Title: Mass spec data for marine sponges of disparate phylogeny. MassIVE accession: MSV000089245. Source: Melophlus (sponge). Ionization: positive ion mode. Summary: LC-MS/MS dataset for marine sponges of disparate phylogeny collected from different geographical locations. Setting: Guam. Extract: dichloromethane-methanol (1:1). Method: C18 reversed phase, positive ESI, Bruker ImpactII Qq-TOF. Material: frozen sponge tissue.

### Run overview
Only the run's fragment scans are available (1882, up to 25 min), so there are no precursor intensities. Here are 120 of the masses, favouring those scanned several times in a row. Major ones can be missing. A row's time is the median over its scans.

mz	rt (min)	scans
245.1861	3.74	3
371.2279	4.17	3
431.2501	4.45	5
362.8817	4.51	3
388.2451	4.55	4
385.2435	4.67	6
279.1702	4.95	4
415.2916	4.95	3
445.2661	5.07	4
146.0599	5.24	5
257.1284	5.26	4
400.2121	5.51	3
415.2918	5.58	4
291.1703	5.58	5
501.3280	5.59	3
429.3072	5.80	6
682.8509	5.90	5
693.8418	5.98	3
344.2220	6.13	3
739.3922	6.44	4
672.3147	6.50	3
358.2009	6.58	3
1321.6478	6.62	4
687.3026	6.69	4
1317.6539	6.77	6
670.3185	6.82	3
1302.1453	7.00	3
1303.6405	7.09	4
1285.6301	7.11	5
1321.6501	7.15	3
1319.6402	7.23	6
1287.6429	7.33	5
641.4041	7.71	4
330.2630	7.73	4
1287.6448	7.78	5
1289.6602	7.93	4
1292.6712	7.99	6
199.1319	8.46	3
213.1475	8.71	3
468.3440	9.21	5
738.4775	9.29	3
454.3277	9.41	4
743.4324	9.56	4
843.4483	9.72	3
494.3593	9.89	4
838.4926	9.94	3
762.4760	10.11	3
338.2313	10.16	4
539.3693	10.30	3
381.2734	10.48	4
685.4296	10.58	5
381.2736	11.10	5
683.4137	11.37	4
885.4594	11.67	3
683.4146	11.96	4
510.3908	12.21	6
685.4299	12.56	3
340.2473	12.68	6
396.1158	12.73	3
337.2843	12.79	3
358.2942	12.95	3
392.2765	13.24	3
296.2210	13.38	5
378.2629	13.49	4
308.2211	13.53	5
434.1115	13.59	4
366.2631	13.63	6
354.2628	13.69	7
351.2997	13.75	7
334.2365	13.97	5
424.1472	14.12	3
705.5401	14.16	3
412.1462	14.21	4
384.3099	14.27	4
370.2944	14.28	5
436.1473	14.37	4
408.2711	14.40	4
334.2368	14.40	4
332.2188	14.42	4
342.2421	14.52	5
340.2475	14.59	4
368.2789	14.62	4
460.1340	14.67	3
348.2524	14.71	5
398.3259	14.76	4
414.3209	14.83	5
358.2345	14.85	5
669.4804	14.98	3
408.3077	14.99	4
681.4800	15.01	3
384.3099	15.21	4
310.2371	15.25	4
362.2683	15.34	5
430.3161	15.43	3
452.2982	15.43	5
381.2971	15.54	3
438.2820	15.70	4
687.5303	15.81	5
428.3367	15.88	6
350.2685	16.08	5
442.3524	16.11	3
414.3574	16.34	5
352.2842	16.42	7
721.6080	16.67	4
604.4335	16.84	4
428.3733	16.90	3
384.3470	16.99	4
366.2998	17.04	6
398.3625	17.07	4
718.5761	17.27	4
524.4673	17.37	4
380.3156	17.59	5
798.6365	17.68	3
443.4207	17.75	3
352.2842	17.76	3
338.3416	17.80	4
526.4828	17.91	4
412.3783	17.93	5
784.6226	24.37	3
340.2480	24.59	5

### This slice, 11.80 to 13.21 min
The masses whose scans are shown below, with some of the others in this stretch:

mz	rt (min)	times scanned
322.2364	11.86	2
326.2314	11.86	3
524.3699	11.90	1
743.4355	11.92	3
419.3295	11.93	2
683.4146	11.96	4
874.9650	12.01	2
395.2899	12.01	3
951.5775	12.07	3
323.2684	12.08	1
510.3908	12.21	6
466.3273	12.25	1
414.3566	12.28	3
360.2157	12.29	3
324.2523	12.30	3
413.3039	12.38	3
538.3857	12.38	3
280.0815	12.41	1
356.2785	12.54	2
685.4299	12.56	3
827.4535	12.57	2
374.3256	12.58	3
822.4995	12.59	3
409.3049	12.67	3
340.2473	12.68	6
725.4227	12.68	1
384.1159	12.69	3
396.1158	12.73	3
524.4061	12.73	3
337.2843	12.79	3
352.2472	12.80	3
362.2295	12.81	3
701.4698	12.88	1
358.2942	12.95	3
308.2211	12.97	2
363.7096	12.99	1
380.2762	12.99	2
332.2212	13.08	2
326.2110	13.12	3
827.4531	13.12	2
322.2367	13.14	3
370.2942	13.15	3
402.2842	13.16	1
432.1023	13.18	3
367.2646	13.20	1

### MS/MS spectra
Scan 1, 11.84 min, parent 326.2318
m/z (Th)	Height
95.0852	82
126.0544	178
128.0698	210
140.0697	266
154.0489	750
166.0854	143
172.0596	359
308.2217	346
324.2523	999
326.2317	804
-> Likely formula C18H31NO4 ([M+H]+, ion C18H32NO4+).

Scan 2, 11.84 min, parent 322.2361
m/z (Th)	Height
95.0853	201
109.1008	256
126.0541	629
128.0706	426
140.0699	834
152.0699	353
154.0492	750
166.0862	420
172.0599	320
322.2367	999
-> The ion is C19H32NO3+.

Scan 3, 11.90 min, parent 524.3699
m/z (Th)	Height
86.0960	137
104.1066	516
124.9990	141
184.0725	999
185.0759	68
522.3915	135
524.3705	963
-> [M+H]+ of LPC 18:0, C26H54NO7P (rule-based lipid annotation).

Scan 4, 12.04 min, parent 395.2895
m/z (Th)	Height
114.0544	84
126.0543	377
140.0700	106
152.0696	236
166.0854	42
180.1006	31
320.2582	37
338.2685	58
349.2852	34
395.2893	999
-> Assigned product ions: 338.2685 C20H36NO3+, 166.0854 C9H12NO2+, 152.0696 C8H10NO2+, 140.0700 C7H10NO2+, 126.0543 C6H8NO2+, 114.0544 C5H8NO2+. The ion is C22H39N2O4+.

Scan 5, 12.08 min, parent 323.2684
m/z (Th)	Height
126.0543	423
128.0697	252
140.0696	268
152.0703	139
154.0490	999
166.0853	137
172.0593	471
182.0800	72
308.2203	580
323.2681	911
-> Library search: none. Formula: undetermined.

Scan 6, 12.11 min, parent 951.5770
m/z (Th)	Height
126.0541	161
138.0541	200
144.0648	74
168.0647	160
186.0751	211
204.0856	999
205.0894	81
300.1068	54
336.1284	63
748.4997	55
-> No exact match. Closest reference: Sarasinoside N, CC(=O)NC1C(OC2COC(OC3CCC4(C)C5=C(CCC4C3(C)C)C3CCC(C(C)CC(=O)C=C(C)C)C3(C)CC5)C(OC3OC(CO)C(O)C(O)C3NC(C)=O)C2O)OC(CO)C(O)C1O ([M+H]+ 965.5581), shifted by -13.9793 (+H2 -O). So [M+H]+ of C50H82N2O15. Reads as a carbonyl reduced to CH2.

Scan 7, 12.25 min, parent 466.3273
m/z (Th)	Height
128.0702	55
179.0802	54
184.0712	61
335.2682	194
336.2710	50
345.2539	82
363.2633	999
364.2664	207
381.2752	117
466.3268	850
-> Ion formula probably C23H49NO6P+. A better scan would help confirm this.

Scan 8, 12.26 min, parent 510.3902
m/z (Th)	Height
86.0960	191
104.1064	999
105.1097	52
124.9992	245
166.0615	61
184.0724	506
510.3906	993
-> Fragment formulas: 184.0724 C5H15NO4P+, 104.1064 C5H14NO+. Lipid LPC O-18:0 (C26H56NO6P, [M+H]+), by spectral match.

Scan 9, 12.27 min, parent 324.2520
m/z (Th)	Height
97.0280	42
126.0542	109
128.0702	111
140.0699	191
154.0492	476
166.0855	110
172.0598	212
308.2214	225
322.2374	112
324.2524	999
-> Fragment formulas: 308.2214 C18H30NO3+, 154.0492 C7H8NO3+, 140.0699 C7H10NO2+. Likely formula C19H33NO3 ([M+H]+, ion C19H34NO3+). Likely class: Pyrrolidines.
Candidates for C19H33NO3 [M+H]+, with the chance of each: Melophlin O, CCC(C)CCCCCCCCC(O)=C1C(=O)C(C)N(C)C1=O 15%; Melophlin N, CC(C)CCCCCCCCCC(O)=C1C(=O)C(C)N(C)C1=O 12%; Melophlin C, CCCCCCCC(C)CCCC(O)=C1C(=O)C(C)N(C)C1=O 9%; melophlin B, CCCCCCCCC(C)CCC(O)=C1C(=O)C(C)N(C)C1=O 6%; something else 58%

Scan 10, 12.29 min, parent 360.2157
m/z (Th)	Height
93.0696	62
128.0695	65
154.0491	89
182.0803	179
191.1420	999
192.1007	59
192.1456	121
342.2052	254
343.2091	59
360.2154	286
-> Fragments: 342.2052 C21H28NO3+, 191.1420 C13H19O+, 182.0803 C9H12NO3+, 154.0491 C7H8NO3+. The ion is C21H30NO4+.

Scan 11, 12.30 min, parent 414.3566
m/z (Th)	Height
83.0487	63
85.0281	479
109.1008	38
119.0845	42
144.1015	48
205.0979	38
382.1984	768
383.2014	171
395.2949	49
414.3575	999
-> CAR 17:0, C24H47NO4, [M+H]+; acylcarnitine by its class-specific fragments.

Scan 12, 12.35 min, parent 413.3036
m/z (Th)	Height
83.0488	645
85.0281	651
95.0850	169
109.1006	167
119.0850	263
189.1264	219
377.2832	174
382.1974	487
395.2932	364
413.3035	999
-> The ion is C27H41O3+.

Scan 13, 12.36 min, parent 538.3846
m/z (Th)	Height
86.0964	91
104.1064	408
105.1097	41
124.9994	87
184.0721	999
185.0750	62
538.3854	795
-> Lipid: LPC 19:0 (C27H56NO7P, [M+H]+).

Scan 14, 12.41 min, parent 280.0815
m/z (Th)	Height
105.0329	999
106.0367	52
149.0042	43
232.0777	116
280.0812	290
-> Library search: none. Tentative formulas, best first: C14H18NOS2+ 0.41. Neutral losses: CH4S to 232.0777.

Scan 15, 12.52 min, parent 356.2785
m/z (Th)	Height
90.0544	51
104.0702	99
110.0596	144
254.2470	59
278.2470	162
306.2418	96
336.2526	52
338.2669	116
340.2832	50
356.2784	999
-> Fragment formulas: 338.2669 C20H36NO3+, 306.2418 C19H32NO2+, 278.2470 C18H32NO+, 254.2470 C16H32NO+, 110.0596 C6H8NO+, 104.0702 C4H10NO2+. Likely formula C20H37NO4 ([M+H]+, ion C20H38NO4+).

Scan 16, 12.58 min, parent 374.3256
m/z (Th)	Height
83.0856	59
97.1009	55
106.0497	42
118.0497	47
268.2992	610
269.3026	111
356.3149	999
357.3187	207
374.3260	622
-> Likely formula C21H43NO4 ([M+H]+, ion C21H44NO4+).

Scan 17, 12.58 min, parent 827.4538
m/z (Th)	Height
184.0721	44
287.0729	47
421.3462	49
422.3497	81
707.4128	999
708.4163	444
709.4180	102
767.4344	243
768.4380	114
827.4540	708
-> Likely formula C44H68O13 ([M+Na]+, ion C44H68NaO13+).

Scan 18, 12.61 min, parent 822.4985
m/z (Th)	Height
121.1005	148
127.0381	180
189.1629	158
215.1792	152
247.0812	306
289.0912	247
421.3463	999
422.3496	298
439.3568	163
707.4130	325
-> Comes out with scan 17, and together they fit one molecule, C44H68O13, as [M+Na]+ there and [M+NH4]+ here. The ion is then C44H72NO13+.

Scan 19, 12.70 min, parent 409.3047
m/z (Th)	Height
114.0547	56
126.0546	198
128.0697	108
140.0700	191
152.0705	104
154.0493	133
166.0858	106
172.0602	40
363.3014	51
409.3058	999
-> The ion is C23H41N2O4+.

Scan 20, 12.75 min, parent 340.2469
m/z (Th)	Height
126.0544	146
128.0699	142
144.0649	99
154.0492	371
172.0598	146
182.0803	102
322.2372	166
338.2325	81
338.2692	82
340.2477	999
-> Assigned product ions: 322.2372 C19H32NO3+, 172.0598 C7H10NO4+, 154.0492 C7H8NO3+, 126.0544 C6H8NO2+. Likely formula C19H33NO4 ([M+H]+, ion C19H34NO4+).

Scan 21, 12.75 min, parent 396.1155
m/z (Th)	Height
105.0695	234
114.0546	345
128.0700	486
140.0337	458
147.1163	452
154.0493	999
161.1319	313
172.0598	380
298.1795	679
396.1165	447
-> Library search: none. Formula: undetermined. Small ions: 161.1319 C12H17+, 147.1163 C11H15+, 140.0337 C6H6NO3+, 114.0546 C5H8NO2+, 105.0695 C8H9+.

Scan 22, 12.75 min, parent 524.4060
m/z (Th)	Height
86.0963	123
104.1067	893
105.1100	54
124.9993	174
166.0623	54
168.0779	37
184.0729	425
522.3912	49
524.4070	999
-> Fragment formulas: 184.0729 C5H15NO4P+, 168.0779 C5H15NO3P+, 166.0623 C5H13NO3P+, 124.9993 C2H6O4P+, 104.1067 C5H14NO+, 86.0963 C5H12N+. Likely formula C27H58NO6P ([M+H]+, ion C27H59NO6P+).

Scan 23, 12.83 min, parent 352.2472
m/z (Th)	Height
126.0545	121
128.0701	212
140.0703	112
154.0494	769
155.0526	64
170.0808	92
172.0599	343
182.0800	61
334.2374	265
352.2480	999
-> Fragment formulas: 334.2374 C20H32NO3+, 172.0599 C7H10NO4+, 154.0494 C7H8NO3+, 128.0701 C6H10NO2+. Likely formula C20H33NO4 ([M+H]+, ion C20H34NO4+).

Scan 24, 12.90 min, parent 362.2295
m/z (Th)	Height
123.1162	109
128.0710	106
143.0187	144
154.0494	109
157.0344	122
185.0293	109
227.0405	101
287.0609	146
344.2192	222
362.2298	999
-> Ion formula probably C19H33NNaO4+. Another ion of the same compound would help confirm this.

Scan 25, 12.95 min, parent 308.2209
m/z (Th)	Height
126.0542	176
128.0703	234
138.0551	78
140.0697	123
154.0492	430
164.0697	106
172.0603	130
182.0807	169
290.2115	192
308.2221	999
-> Peaks explained: 290.2115 C18H28NO2+, 154.0492 C7H8NO3+, 128.0703 C6H10NO2+. The ion is C18H30NO3+.

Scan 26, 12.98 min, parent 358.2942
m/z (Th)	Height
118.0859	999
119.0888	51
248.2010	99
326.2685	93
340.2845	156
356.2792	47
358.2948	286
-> The ion is C20H40NO4+. Likely class: Carboxylic acids and derivatives.

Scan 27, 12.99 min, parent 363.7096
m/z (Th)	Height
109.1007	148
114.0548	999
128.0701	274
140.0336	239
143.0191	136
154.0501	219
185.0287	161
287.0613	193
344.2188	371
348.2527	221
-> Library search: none. Formula: undetermined. Small ions: 154.0501 C7H8NO3+, 140.0336 C6H6NO3+, 114.0548 C5H8NO2+, 109.1007 C8H13+.

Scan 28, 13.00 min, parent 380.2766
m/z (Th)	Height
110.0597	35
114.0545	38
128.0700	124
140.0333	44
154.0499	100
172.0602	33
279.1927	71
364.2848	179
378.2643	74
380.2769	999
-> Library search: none. Formula: undetermined. Small ions: 154.0499 C7H8NO3+, 140.0333 C6H6NO3+, 114.0545 C5H8NO2+.

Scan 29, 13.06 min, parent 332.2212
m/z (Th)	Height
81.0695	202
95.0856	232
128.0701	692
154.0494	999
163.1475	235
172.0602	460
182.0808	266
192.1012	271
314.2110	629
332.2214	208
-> The ion is C20H30NO3+.

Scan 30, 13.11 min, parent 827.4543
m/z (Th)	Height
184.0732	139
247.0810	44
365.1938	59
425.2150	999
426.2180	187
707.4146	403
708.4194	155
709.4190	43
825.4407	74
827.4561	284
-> Likely formula C44H68O13 ([M+Na]+, ion C44H68NaO13+). A better scan would help confirm this.

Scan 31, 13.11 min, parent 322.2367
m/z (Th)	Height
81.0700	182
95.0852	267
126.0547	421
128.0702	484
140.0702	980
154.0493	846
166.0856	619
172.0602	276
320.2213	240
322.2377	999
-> Likely formula C19H31NO3 ([M+H]+, ion C19H32NO3+).

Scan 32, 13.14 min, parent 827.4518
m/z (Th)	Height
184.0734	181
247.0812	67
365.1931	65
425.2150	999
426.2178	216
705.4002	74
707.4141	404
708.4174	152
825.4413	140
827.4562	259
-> Likely formula C44H68O13 ([M+Na]+, ion C44H68NaO13+). A better scan would help confirm this.

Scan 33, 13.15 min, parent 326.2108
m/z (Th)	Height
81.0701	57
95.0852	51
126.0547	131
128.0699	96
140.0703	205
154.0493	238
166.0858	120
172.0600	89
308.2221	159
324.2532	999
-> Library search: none. Formula: undetermined. Small ions: 95.0852 C7H11+, 81.0701 C6H9+.

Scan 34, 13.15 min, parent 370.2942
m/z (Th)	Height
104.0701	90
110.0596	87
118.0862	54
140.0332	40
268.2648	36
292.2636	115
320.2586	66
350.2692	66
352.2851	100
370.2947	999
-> The ion is C21H40NO4+.

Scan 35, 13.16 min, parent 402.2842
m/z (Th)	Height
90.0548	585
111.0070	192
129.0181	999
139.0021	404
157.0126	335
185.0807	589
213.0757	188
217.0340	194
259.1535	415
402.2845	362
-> Fragment formulas: 185.0807 C9H13O4+, 129.0181 C5H5O4+. Ion formula probably C21H40NO6+.

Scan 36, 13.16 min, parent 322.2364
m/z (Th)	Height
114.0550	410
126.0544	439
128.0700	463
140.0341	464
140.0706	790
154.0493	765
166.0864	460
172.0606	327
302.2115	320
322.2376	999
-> Fragment formulas: 154.0493 C7H8NO3+, 140.0706 C7H10NO2+. Likely formula C19H31NO3 ([M+H]+, ion C19H32NO3+).

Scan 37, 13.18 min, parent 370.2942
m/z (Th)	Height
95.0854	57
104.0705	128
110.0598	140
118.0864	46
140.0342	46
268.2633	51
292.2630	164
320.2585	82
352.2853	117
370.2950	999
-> Assigned product ions: 292.2630 C19H34NO+, 110.0598 C6H8NO+, 104.0705 C4H10NO2+. The ion is C21H40NO4+.

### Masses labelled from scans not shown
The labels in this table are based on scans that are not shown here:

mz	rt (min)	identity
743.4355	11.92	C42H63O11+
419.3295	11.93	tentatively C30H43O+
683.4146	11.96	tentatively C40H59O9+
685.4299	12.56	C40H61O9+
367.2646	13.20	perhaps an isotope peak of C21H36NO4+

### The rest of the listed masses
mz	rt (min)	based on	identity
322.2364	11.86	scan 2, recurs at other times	C19H32NO3+ (perhaps background, or a peak's tail)
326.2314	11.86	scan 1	probably C18H31NO4 [M+H]+
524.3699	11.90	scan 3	LPC 18:0, C26H54NO7P [M+H]+
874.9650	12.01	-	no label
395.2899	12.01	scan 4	C22H39N2O4+
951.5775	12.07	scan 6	probably C50H82N2O15 [M+H]+
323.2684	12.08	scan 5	no label
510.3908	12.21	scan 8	putatively LPC O-18:0, C26H56NO6P [M+H]+
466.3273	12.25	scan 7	tentatively C23H49NO6P+
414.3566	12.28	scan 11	CAR 17:0, C24H47NO4 [M+H]+
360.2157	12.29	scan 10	C21H30NO4+
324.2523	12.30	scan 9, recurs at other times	probably C19H33NO3 [M+H]+ (perhaps background, or a peak's tail)
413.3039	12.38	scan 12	C27H41O3+
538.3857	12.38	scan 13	LPC 19:0, C27H56NO7P [M+H]+
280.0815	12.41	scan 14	no label
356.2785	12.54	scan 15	probably C20H37NO4 [M+H]+
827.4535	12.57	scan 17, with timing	probably [M+Na]+ of the molecule that gives 822.4995 (C44H68O13)
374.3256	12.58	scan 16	probably C21H43NO4 [M+H]+
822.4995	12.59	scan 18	probably C44H68O13 [M+NH4]+
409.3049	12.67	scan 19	C23H41N2O4+
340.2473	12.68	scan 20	probably C19H33NO4 [M+H]+
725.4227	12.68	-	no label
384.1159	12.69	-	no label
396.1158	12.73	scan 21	no label
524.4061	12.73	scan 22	probably C27H58NO6P [M+H]+
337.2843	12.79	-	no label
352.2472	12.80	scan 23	probably C20H33NO4 [M+H]+
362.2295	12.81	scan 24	tentatively C19H33NNaO4+
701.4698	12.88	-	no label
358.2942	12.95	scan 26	C20H40NO4+
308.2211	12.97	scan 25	C18H30NO3+
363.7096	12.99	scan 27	no label
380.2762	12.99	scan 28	no label
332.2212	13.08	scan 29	C20H30NO3+
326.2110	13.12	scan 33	no label
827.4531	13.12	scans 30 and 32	probably C44H68O13 [M+Na]+
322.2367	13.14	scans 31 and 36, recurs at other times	probably C19H31NO3 [M+H]+ (perhaps background, or a peak's tail)
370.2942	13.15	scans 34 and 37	C21H40NO4+
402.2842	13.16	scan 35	tentatively C21H40NO6+
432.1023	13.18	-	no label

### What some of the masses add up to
- At 12.59 min, 2 masses probably come from one molecule, C44H68O13: 822.4995 [M+NH4]+ and 827.4535 [M+Na]+.